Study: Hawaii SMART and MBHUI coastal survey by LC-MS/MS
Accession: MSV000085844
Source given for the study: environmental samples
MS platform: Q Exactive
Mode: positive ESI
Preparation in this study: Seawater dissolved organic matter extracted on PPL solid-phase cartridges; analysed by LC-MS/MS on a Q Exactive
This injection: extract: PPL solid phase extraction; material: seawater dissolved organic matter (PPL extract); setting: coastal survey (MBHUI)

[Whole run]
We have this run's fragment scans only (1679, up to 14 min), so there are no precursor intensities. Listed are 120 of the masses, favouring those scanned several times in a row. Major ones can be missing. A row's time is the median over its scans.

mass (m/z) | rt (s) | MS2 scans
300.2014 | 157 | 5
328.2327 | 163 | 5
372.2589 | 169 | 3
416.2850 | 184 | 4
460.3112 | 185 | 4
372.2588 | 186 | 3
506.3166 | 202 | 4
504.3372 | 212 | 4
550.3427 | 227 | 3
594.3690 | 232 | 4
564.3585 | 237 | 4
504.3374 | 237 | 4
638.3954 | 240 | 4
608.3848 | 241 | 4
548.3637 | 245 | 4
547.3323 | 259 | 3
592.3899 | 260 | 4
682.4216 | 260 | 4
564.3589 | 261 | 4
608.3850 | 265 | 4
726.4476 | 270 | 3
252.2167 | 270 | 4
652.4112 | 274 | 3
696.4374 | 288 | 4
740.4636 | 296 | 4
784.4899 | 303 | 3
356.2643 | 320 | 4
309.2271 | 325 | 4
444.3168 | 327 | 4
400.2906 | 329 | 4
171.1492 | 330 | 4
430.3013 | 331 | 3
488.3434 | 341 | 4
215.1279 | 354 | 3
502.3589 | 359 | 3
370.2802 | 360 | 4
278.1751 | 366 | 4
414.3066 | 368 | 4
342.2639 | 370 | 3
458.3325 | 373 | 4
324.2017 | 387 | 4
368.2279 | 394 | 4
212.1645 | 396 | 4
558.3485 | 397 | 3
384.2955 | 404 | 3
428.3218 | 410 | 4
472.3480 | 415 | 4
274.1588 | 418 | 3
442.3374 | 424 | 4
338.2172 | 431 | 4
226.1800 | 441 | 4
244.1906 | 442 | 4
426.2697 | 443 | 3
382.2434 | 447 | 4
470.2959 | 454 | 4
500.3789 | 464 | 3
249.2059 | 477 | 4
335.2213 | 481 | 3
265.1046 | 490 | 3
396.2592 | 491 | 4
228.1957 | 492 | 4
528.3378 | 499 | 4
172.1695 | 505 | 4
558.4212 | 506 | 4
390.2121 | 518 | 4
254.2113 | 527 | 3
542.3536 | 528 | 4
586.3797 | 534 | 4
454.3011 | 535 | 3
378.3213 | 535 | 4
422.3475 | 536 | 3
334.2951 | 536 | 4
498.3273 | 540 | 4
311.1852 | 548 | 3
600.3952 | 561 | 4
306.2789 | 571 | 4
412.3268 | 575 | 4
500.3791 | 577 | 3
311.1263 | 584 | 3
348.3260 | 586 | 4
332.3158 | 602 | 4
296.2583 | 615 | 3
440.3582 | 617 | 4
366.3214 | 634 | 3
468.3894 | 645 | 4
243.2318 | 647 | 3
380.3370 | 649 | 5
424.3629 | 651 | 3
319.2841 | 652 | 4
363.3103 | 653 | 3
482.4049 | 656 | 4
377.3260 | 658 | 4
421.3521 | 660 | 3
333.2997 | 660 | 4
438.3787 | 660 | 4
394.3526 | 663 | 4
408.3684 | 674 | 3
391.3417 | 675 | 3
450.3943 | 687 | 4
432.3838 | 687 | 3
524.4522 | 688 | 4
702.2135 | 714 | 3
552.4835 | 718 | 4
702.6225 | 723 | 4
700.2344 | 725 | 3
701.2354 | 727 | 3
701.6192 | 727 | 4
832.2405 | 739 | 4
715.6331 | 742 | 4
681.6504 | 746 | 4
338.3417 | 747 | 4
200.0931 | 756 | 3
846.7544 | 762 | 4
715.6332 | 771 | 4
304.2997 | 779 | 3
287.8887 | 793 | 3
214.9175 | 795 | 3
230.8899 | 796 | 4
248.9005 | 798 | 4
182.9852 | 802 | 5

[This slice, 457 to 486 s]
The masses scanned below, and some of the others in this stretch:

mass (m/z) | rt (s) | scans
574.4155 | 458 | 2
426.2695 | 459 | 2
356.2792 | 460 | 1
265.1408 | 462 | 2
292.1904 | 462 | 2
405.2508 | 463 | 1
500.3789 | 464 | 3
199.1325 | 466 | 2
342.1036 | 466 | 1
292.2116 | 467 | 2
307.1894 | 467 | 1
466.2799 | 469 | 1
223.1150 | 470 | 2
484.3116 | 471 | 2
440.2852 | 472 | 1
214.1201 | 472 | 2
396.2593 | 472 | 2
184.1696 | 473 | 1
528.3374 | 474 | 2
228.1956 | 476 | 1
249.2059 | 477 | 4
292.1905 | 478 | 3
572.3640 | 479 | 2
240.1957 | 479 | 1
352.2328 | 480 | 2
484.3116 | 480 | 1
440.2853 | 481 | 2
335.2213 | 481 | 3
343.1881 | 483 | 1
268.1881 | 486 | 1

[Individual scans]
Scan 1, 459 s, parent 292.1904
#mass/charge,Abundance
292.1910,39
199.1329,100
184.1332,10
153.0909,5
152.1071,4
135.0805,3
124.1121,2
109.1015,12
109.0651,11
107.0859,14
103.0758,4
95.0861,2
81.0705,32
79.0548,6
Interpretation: Ion formula C17H26NO3+; adduct and structure open.
Peak assignments: 292.1910 = precursor; 199.1329 = C11H19O3+ (loss of C6H7N); 184.1332 = C10H18NO2+ (loss of C7H8O); 153.0909 = C9H13O2+ (loss of C8H13NO); 109.1015 = C8H13+ (loss of C9H13NO3); 109.0651 = C7H9O+ (loss of C10H17NO2); 107.0859 = C8H11+ (loss of C9H15NO3); 103.0758 = C5H11O2+ (loss of C12H15NO); 81.0705 = C6H9+; 79.0548 = C6H7+

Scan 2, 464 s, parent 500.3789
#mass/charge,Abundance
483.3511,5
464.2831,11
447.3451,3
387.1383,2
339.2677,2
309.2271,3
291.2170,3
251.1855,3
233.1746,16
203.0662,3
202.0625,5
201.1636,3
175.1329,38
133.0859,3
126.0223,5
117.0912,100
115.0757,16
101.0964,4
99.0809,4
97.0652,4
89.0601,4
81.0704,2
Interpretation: Likely PPG (8), CC(O)COC(C)COC(C)COC(C)COC(C)COC(C)COC(C)COC(C)CO or a close isomer (C24H50O9, [M+NH4]+). Class: Organooxygen compounds.
Peak assignments: 233.1746 = C12H25O4+; 175.1329 = C9H19O3+; 117.0912 = C6H13O2+; 115.0757 = C6H11O2+; 89.0601 = C4H9O2+
Possible structures for C24H50O9 [M+NH4]+ (probability): PPG (8), CC(O)COC(C)COC(C)COC(C)COC(C)COC(C)COC(C)COC(C)CO: 21%; not listed: 79%

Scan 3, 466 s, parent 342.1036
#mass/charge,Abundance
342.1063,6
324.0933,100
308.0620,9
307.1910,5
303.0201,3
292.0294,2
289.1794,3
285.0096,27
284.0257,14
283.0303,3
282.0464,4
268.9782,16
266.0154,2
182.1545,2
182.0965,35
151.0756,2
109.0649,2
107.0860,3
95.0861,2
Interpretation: Losses from the precursor: H2O to 324.0933. Formula candidates: C21H13FN3O+ 0.54. Top candidate: [M+H]+ of C21H12FN3O.

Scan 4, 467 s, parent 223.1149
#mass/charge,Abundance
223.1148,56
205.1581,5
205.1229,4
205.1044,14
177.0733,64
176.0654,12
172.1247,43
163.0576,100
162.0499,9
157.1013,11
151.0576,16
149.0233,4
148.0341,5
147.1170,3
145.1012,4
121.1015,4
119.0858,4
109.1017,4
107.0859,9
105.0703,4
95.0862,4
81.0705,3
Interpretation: Likely formula C13H18OS ([M+H]+, ion C13H19OS+). Class: Thiophenols.
Peak assignments: 223.1148 = precursor; 205.1044 = C13H17S+ (loss of H2O); 177.0733 = C11H13S+ (loss of C2H6O); 176.0654 = C11H12S+•; 172.1247 = C13H16+•; 163.0576 = C10H11S+ (loss of C3H8O); 157.1013 = C12H13+; 151.0576 = C9H11S+ (loss of C4H8O); 145.1012 = C11H13+ (loss of C2H6OS); 107.0859 = C8H11+ (loss of C5H8OS)

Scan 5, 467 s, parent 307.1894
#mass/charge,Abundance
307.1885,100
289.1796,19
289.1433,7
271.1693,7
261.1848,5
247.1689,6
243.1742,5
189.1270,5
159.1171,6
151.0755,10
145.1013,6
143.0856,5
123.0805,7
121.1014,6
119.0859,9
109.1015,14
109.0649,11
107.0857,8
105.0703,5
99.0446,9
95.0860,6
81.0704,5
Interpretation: Losses from the precursor: H2O to 289.1796, 2 H2O to 271.1693, C2H4O2 to 247.1689, CH2O2 + H2O to 243.1742. Fragments with one fitting formula: 159.1171 C12H15+, 145.1013 C11H13+, 143.0856 C11H11+, 123.0805 C8H11O+, 121.1014 C9H13+, 119.0859 C9H11+, 109.1015 C8H13+, 109.0649 C7H9O+, 107.0857 C8H11+, 105.0703 C8H9+, 99.0446 C5H7O2+, 95.0860 C7H11+, 81.0704 C6H9+.

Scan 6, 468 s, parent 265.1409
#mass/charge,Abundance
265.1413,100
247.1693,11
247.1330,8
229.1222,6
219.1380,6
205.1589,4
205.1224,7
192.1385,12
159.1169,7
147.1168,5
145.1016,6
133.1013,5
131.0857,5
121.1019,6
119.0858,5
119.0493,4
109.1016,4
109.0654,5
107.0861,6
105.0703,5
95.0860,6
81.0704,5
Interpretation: Ion formula C13H22NaO4+; adduct and structure open. This ion alone may not settle the call.
Peak assignments: 265.1413 = precursor; 205.1224 = C13H17O2+; 159.1169 = C12H15+; 147.1168 = C11H15+; 145.1016 = C11H13+; 133.1013 = C10H13+; 131.0857 = C10H11+; 121.1019 = C9H13+ (loss of C4H9NaO4); 119.0858 = C9H11+; 119.0493 = C8H7O+; 109.1016 = C8H13+ (loss of C5H9NaO4); 109.0654 = C7H9O+ (loss of C6H13NaO3); 107.0861 = C8H11+ (loss of C5H11NaO4); 105.0703 = C8H9+; 95.0860 = C7H11+ (loss of C6H11NaO4); 81.0704 = C6H9+ (loss of C7H13NaO4)

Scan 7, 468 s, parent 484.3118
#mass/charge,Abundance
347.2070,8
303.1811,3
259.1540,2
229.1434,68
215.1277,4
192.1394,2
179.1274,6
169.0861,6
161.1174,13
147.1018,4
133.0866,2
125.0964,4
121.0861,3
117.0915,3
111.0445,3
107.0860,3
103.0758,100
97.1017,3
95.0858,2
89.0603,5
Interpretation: Likely formula C22H42O10 ([M+NH4]+, ion C22H46NO10+).
Peak assignments: 229.1434 = C12H21O4+; 179.1274 = C8H19O4+; 169.0861 = C9H13O3+; 161.1174 = C8H17O3+; 125.0964 = C8H13O+; 103.0758 = C5H11O2+; 89.0603 = C4H9O2+

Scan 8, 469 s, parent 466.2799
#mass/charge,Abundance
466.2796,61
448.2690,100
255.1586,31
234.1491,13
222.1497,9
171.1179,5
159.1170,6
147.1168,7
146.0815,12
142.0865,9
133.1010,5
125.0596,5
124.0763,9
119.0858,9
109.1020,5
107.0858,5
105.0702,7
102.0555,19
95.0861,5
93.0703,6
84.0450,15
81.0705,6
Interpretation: Likely formula C25H39NO7 ([M+H]+, ion C25H40NO7+).

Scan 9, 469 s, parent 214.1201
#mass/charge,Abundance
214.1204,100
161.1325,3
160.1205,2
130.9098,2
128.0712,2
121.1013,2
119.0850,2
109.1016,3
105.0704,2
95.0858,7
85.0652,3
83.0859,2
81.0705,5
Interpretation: Fragments with one fitting formula: 128.0712 C6H10NO2+, 121.1013 C9H13+, 109.1016 C8H13+, 105.0704 C8H9+, 95.0858 C7H11+, 85.0652 C5H9O+, 83.0859 C6H11+, 81.0705 C6H9+.

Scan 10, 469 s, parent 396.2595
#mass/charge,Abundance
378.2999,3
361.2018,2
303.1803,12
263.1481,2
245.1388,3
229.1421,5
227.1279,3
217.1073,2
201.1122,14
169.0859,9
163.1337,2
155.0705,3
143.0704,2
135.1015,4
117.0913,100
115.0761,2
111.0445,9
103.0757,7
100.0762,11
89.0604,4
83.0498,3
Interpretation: Likely formula C18H34O8 ([M+NH4]+, ion C18H38NO8+).
Peak assignments: 303.1803 = C15H27O6+; 201.1122 = C10H17O4+; 169.0859 = C9H13O3+; 135.1015 = C6H15O3+; 117.0913 = C6H13O2+; 111.0445 = C6H7O2+; 103.0757 = C5H11O2+
Possible structures for C18H34O8 [M+NH4]+ (probability): COCCOCCCOC(=O)CCCCC(=O)OCCCOCCOC (in silico): 15%; not listed: 85%

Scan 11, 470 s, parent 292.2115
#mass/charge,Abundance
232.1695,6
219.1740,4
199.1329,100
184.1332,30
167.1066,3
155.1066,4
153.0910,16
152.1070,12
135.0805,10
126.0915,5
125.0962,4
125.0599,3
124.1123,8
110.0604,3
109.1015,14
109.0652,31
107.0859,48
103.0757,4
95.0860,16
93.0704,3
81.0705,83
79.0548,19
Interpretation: Best ion formula, uncertain: C14H30NO5+.
Peak assignments: 199.1329 = C11H19O3+; 153.0910 = C9H13O2+; 152.1070 = C9H14NO+; 135.0805 = C9H11O+; 109.1015 = C8H13+; 109.0652 = C7H9O+; 107.0859 = C8H11+; 95.0860 = C7H11+; 81.0705 = C6H9+; 79.0548 = C6H7+

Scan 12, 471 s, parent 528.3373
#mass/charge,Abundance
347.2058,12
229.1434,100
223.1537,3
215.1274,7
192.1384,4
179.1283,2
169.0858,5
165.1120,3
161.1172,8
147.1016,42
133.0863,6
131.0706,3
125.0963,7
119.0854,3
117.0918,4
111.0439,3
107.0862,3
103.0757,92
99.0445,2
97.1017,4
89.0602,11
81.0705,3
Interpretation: Likely formula C24H46O11 ([M+NH4]+, ion C24H50NO11+).
Peak assignments: 229.1434 = C12H21O4+; 169.0858 = C9H13O3+; 161.1172 = C8H17O3+; 147.1016 = C7H15O3+; 133.0863 = C6H13O3+; 125.0963 = C8H13O+; 103.0757 = C5H11O2+; 97.1017 = C7H13+; 89.0602 = C4H9O2+

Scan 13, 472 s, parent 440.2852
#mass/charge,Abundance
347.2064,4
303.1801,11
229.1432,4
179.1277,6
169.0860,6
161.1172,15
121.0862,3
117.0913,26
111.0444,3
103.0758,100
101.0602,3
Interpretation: Likely formula C20H38O9 ([M+NH4]+, ion C20H42NO9+).
Peak assignments: 229.1432 = C12H21O4+; 179.1277 = C8H19O4+; 169.0860 = C9H13O3+; 161.1172 = C8H17O3+; 117.0913 = C6H13O2+; 103.0758 = C5H11O2+

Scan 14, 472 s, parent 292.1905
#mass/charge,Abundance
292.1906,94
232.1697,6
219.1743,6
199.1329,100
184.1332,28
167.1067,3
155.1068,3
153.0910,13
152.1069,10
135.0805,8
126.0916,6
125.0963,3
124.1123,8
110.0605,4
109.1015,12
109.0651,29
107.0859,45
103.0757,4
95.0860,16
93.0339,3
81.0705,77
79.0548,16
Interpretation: Ion formula C17H26NO3+; adduct and structure open.
Peak assignments: 292.1906 = precursor; 232.1697 = C15H22NO+ (loss of C2H4O2); 219.1743 = C15H23O+ (loss of C2H3NO2); 199.1329 = C11H19O3+ (loss of C6H7N); 184.1332 = C10H18NO2+ (loss of C7H8O); 153.0910 = C9H13O2+ (loss of C8H13NO); 152.1069 = C9H14NO+ (loss of C8H12O2); 135.0805 = C9H11O+ (loss of C8H15NO2); 126.0916 = C7H12NO+ (loss of C10H14O2); 124.1123 = C8H14N+ (loss of C9H12O3); 109.1015 = C8H13+ (loss of C9H13NO3); 109.0651 = C7H9O+ (loss of C10H17NO2); 107.0859 = C8H11+ (loss of C9H15NO3); 95.0860 = C7H11+ (loss of C10H15NO3); 81.0705 = C6H9+; 79.0548 = C6H7+

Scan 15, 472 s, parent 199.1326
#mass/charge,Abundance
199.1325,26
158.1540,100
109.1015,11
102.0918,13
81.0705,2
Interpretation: Ion formula C11H19O3+; adduct and structure open. This scan alone may not settle the call. Much of the strong signal is not assigned to this ion.

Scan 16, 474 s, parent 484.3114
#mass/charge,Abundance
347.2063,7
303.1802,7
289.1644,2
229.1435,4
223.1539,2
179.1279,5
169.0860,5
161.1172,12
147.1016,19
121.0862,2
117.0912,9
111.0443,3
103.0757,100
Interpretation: Likely formula C22H42O10 ([M+NH4]+, ion C22H46NO10+).
Peak assignments: 179.1279 = C8H19O4+; 169.0860 = C9H13O3+; 161.1172 = C8H17O3+; 147.1016 = C7H15O3+; 117.0912 = C6H13O2+; 103.0757 = C5H11O2+

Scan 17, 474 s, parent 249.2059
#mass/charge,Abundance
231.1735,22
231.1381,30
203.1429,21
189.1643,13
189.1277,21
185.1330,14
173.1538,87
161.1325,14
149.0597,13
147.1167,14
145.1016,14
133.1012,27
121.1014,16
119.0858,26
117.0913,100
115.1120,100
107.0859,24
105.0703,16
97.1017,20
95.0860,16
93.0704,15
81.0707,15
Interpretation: Likely formula C13H28O4 ([M+H]+, ion C13H29O4+). Class: Organooxygen compounds.
Peak assignments: 173.1538 = C10H21O2+ (loss of C3H8O2); 161.1325 = C12H17+; 147.1167 = C11H15+; 133.1012 = C10H13+; 121.1014 = C9H13+; 119.0858 = C9H11+; 117.0913 = C6H13O2+ (loss of C7H16O2); 115.1120 = C7H15O+ (loss of C6H14O3); 107.0859 = C8H11+; 105.0703 = C8H9+; 97.1017 = C7H13+; 95.0860 = C7H11+; 93.0704 = C7H9+; 81.0707 = C6H9+

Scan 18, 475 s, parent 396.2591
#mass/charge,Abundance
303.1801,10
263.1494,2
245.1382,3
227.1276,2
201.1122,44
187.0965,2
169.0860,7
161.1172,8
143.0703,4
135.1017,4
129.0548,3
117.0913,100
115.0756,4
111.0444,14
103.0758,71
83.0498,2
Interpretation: Likely formula C18H34O8 ([M+NH4]+, ion C18H38NO8+).
Peak assignments: 201.1122 = C10H17O4+; 169.0860 = C9H13O3+; 161.1172 = C8H17O3+; 143.0703 = C7H11O3+; 117.0913 = C6H13O2+; 111.0444 = C6H7O2+; 103.0758 = C5H11O2+
Possible structures for C18H34O8 [M+NH4]+ (probability): COCCOCCCOC(=O)CCCCC(=O)OCCCOCCOC (in silico): 15%; not listed: 85%

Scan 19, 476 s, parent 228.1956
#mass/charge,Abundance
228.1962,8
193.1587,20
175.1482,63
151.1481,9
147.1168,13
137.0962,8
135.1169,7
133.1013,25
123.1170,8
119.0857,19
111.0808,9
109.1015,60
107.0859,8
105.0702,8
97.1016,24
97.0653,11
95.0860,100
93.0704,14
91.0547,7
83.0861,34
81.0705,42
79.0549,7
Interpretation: Ion formula C13H26NO2+; adduct and structure open. Class: Fatty Acyls.
Peak assignments: 228.1962 = precursor; 193.1587 = C13H21O+ (loss of H2O + NH3); 175.1482 = C13H19+ (loss of 2 H2O + NH3); 151.1481 = C11H19+ (loss of C2H7NO2); 147.1168 = C11H15+; 135.1169 = C10H15+; 133.1013 = C10H13+; 123.1170 = C9H15+ (loss of C4H11NO2); 119.0857 = C9H11+; 111.0808 = C7H11O+ (loss of C6H15NO); 109.1015 = C8H13+ (loss of C5H13NO2); 107.0859 = C8H11+; 105.0702 = C8H9+; 97.1016 = C7H13+ (loss of C6H13NO2); 97.0653 = C6H9O+ (loss of C7H17NO); 95.0860 = C7H11+ (loss of C6H15NO2); 93.0704 = C7H9+; 91.0547 = C7H7+; 83.0861 = C6H11+ (loss of C7H15NO2); 81.0705 = C6H9+ (loss of C7H17NO2); 79.0549 = C6H7+

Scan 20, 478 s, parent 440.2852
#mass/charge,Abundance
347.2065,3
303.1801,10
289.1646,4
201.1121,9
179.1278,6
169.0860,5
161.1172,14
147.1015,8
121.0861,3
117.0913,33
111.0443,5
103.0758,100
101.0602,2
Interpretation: Likely formula C20H38O9 ([M+NH4]+, ion C20H42NO9+).
Peak assignments: 201.1121 = C10H17O4+; 179.1278 = C8H19O4+; 169.0860 = C9H13O3+; 161.1172 = C8H17O3+; 147.1015 = C7H15O3+; 117.0913 = C6H13O2+; 111.0443 = C6H7O2+; 103.0758 = C5H11O2+

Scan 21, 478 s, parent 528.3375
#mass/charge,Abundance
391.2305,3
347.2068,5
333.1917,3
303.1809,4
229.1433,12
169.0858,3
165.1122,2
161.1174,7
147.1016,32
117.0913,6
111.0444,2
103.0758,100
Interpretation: Likely formula C24H46O11 ([M+NH4]+, ion C24H50NO11+).
Peak assignments: 229.1433 = C12H21O4+; 161.1174 = C8H17O3+; 147.1016 = C7H15O3+; 117.0913 = C6H13O2+; 103.0758 = C5H11O2+

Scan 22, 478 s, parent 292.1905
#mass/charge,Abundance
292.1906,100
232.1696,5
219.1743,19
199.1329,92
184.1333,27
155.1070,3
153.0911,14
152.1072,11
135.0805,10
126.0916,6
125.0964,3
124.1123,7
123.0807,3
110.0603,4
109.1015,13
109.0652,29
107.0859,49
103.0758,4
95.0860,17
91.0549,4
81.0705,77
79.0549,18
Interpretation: Ion formula C17H26NO3+; adduct and structure open.
Peak assignments: 292.1906 = precursor; 232.1696 = C15H22NO+ (loss of C2H4O2); 219.1743 = C15H23O+ (loss of C2H3NO2); 199.1329 = C11H19O3+ (loss of C6H7N); 184.1333 = C10H18NO2+ (loss of C7H8O); 153.0911 = C9H13O2+ (loss of C8H13NO); 152.1072 = C9H14NO+ (loss of C8H12O2); 135.0805 = C9H11O+ (loss of C8H15NO2); 126.0916 = C7H12NO+ (loss of C10H14O2); 124.1123 = C8H14N+ (loss of C9H12O3); 110.0603 = C6H8NO+ (loss of C11H18O2); 109.1015 = C8H13+ (loss of C9H13NO3); 109.0652 = C7H9O+ (loss of C10H17NO2); 107.0859 = C8H11+ (loss of C9H15NO3); 103.0758 = C5H11O2+ (loss of C12H15NO); 95.0860 = C7H11+ (loss of C10H15NO3); 91.0549 = C7H7+; 81.0705 = C6H9+; 79.0549 = C6H7+

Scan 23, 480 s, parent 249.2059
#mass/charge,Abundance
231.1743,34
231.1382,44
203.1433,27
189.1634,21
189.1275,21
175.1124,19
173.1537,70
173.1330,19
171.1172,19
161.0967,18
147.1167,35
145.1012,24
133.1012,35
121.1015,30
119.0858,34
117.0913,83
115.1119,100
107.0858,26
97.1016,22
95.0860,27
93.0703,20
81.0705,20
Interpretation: Likely formula C13H28O4 ([M+H]+, ion C13H29O4+). Class: Organooxygen compounds.
Peak assignments: 173.1537 = C10H21O2+ (loss of C3H8O2); 147.1167 = C11H15+; 133.1012 = C10H13+; 121.1015 = C9H13+; 119.0858 = C9H11+; 117.0913 = C6H13O2+ (loss of C7H16O2); 115.1119 = C7H15O+ (loss of C6H14O3); 107.0858 = C8H11+; 97.1016 = C7H13+; 95.0860 = C7H11+; 93.0703 = C7H9+; 81.0705 = C6H9+

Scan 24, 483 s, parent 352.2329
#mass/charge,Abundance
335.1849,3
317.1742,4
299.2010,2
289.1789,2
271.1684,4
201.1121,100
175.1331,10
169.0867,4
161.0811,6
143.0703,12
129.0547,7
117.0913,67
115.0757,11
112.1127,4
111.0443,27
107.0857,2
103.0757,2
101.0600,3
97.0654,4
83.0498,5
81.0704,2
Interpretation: Best ion formula, uncertain: C16H34NO7+.
Peak assignments: 175.1331 = C9H19O3+ (loss of C7H15NO4); 161.0811 = C7H13O4+ (loss of C9H21NO3); 143.0703 = C7H11O3+; 129.0547 = C6H9O3+; 117.0913 = C6H13O2+; 115.0757 = C6H11O2+; 112.1127 = C7H14N+; 111.0443 = C6H7O2+; 97.0654 = C6H9O+; 83.0498 = C5H7O+

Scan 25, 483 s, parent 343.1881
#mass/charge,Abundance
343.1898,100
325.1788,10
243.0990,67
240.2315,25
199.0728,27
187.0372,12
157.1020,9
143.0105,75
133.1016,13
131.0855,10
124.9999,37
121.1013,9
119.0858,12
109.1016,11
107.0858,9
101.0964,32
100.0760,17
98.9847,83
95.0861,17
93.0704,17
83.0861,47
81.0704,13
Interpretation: Tentatively bis(2-butoxyethyl) 2-hydroxyethyl phosphate, CCCCOCCOP(=O)(OCCO)OCCOCCCC (C14H31O7P, [M+H]+). Class: Organic phosphoric acids and derivatives.
Peak assignments: 343.1898 = precursor; 325.1788 = C14H30O6P+ (loss of H2O); 243.0990 = C8H20O6P+ (loss of C6H12O); 199.0728 = C6H16O5P+ (loss of C8H16O2); 187.0372 = C4H12O6P+ (loss of C10H20O); 157.1020 = C12H13+; 143.0105 = C2H8O5P+; 133.1016 = C10H13+; 131.0855 = C10H11+; 124.9999 = C2H6O4P+; 121.1013 = C9H13+; 119.0858 = C9H11+; 109.1016 = C8H13+; 107.0858 = C8H11+; 101.0964 = C6H13O+; 98.9847 = H4O4P+; 95.0861 = C7H11+; 93.0704 = C7H9+; 83.0861 = C6H11+; 81.0704 = C6H9+
Possible structures for C14H31O7P [M+H]+ (probability): bis(2-butoxyethyl) 2-hydroxyethyl phosphate, CCCCOCCOP(=O)(OCCO)OCCOCCCC: 57%; CCCCOCCOCCOP(=O)(O)OCCOCCCC (in silico): 5%; not listed: 38%

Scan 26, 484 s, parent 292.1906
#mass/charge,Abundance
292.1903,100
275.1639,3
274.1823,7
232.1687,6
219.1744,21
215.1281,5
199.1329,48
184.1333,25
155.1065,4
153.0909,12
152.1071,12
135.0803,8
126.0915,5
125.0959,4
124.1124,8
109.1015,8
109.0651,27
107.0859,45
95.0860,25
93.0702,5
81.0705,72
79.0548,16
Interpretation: Ion formula C17H26NO3+; adduct and structure open.
Peak assignments: 292.1903 = precursor; 219.1744 = C15H23O+ (loss of C2H3NO2); 199.1329 = C11H19O3+ (loss of C6H7N); 184.1333 = C10H18NO2+ (loss of C7H8O); 155.1065 = C9H15O2+ (loss of C8H11NO); 153.0909 = C9H13O2+ (loss of C8H13NO); 152.1071 = C9H14NO+ (loss of C8H12O2); 135.0803 = C9H11O+ (loss of C8H15NO2); 126.0915 = C7H12NO+ (loss of C10H14O2); 125.0959 = C8H13O+ (loss of C9H13NO2); 124.1124 = C8H14N+ (loss of C9H12O3); 109.1015 = C8H13+ (loss of C9H13NO3); 109.0651 = C7H9O+ (loss of C10H17NO2); 107.0859 = C8H11+ (loss of C9H15NO3); 95.0860 = C7H11+ (loss of C10H15NO3); 93.0702 = C7H9+ (loss of C10H17NO3); 81.0705 = C6H9+; 79.0548 = C6H7+

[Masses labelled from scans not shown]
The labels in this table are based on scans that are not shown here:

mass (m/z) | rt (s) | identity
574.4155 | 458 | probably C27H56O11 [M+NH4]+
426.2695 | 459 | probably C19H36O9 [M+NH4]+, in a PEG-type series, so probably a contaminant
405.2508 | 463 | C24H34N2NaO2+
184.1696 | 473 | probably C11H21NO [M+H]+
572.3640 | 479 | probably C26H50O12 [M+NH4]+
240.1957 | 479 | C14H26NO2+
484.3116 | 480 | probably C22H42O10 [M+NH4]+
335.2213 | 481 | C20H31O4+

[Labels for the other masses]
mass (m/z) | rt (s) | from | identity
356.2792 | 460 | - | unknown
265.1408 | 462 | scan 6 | probably C13H22NaO4+
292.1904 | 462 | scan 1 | C17H26NO3+
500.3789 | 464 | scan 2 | likely PPG (8) or an isomer, C24H50O9 [M+NH4]+, usually a lab contaminant
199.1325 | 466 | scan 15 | probably C11H19O3+ (the spectrum may be mixed)
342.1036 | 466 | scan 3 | unknown
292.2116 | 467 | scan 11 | tentatively C14H30NO5+
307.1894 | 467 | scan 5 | unknown
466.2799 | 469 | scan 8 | probably C25H39NO7 [M+H]+
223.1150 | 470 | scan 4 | probably C13H18OS [M+H]+
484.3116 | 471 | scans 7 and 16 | probably C22H42O10 [M+NH4]+
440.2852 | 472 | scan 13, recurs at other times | probably C20H38O9 [M+NH4]+ (perhaps background, or a peak's tail)
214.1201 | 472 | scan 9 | unknown
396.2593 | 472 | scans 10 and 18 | probably C18H34O8 [M+NH4]+
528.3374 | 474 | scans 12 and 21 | probably C24H46O11 [M+NH4]+
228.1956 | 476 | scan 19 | C13H26NO2+
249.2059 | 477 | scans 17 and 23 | probably C13H28O4 [M+H]+
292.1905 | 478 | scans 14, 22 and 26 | C17H26NO3+
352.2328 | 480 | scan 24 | tentatively C16H34NO7+
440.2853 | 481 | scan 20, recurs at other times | probably C20H38O9 [M+NH4]+ (perhaps background, or a peak's tail)
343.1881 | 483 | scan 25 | tentatively bis(2-butoxyethyl) 2-hydroxyethyl phosphate, C14H31O7P [M+H]+, usually a lab contaminant
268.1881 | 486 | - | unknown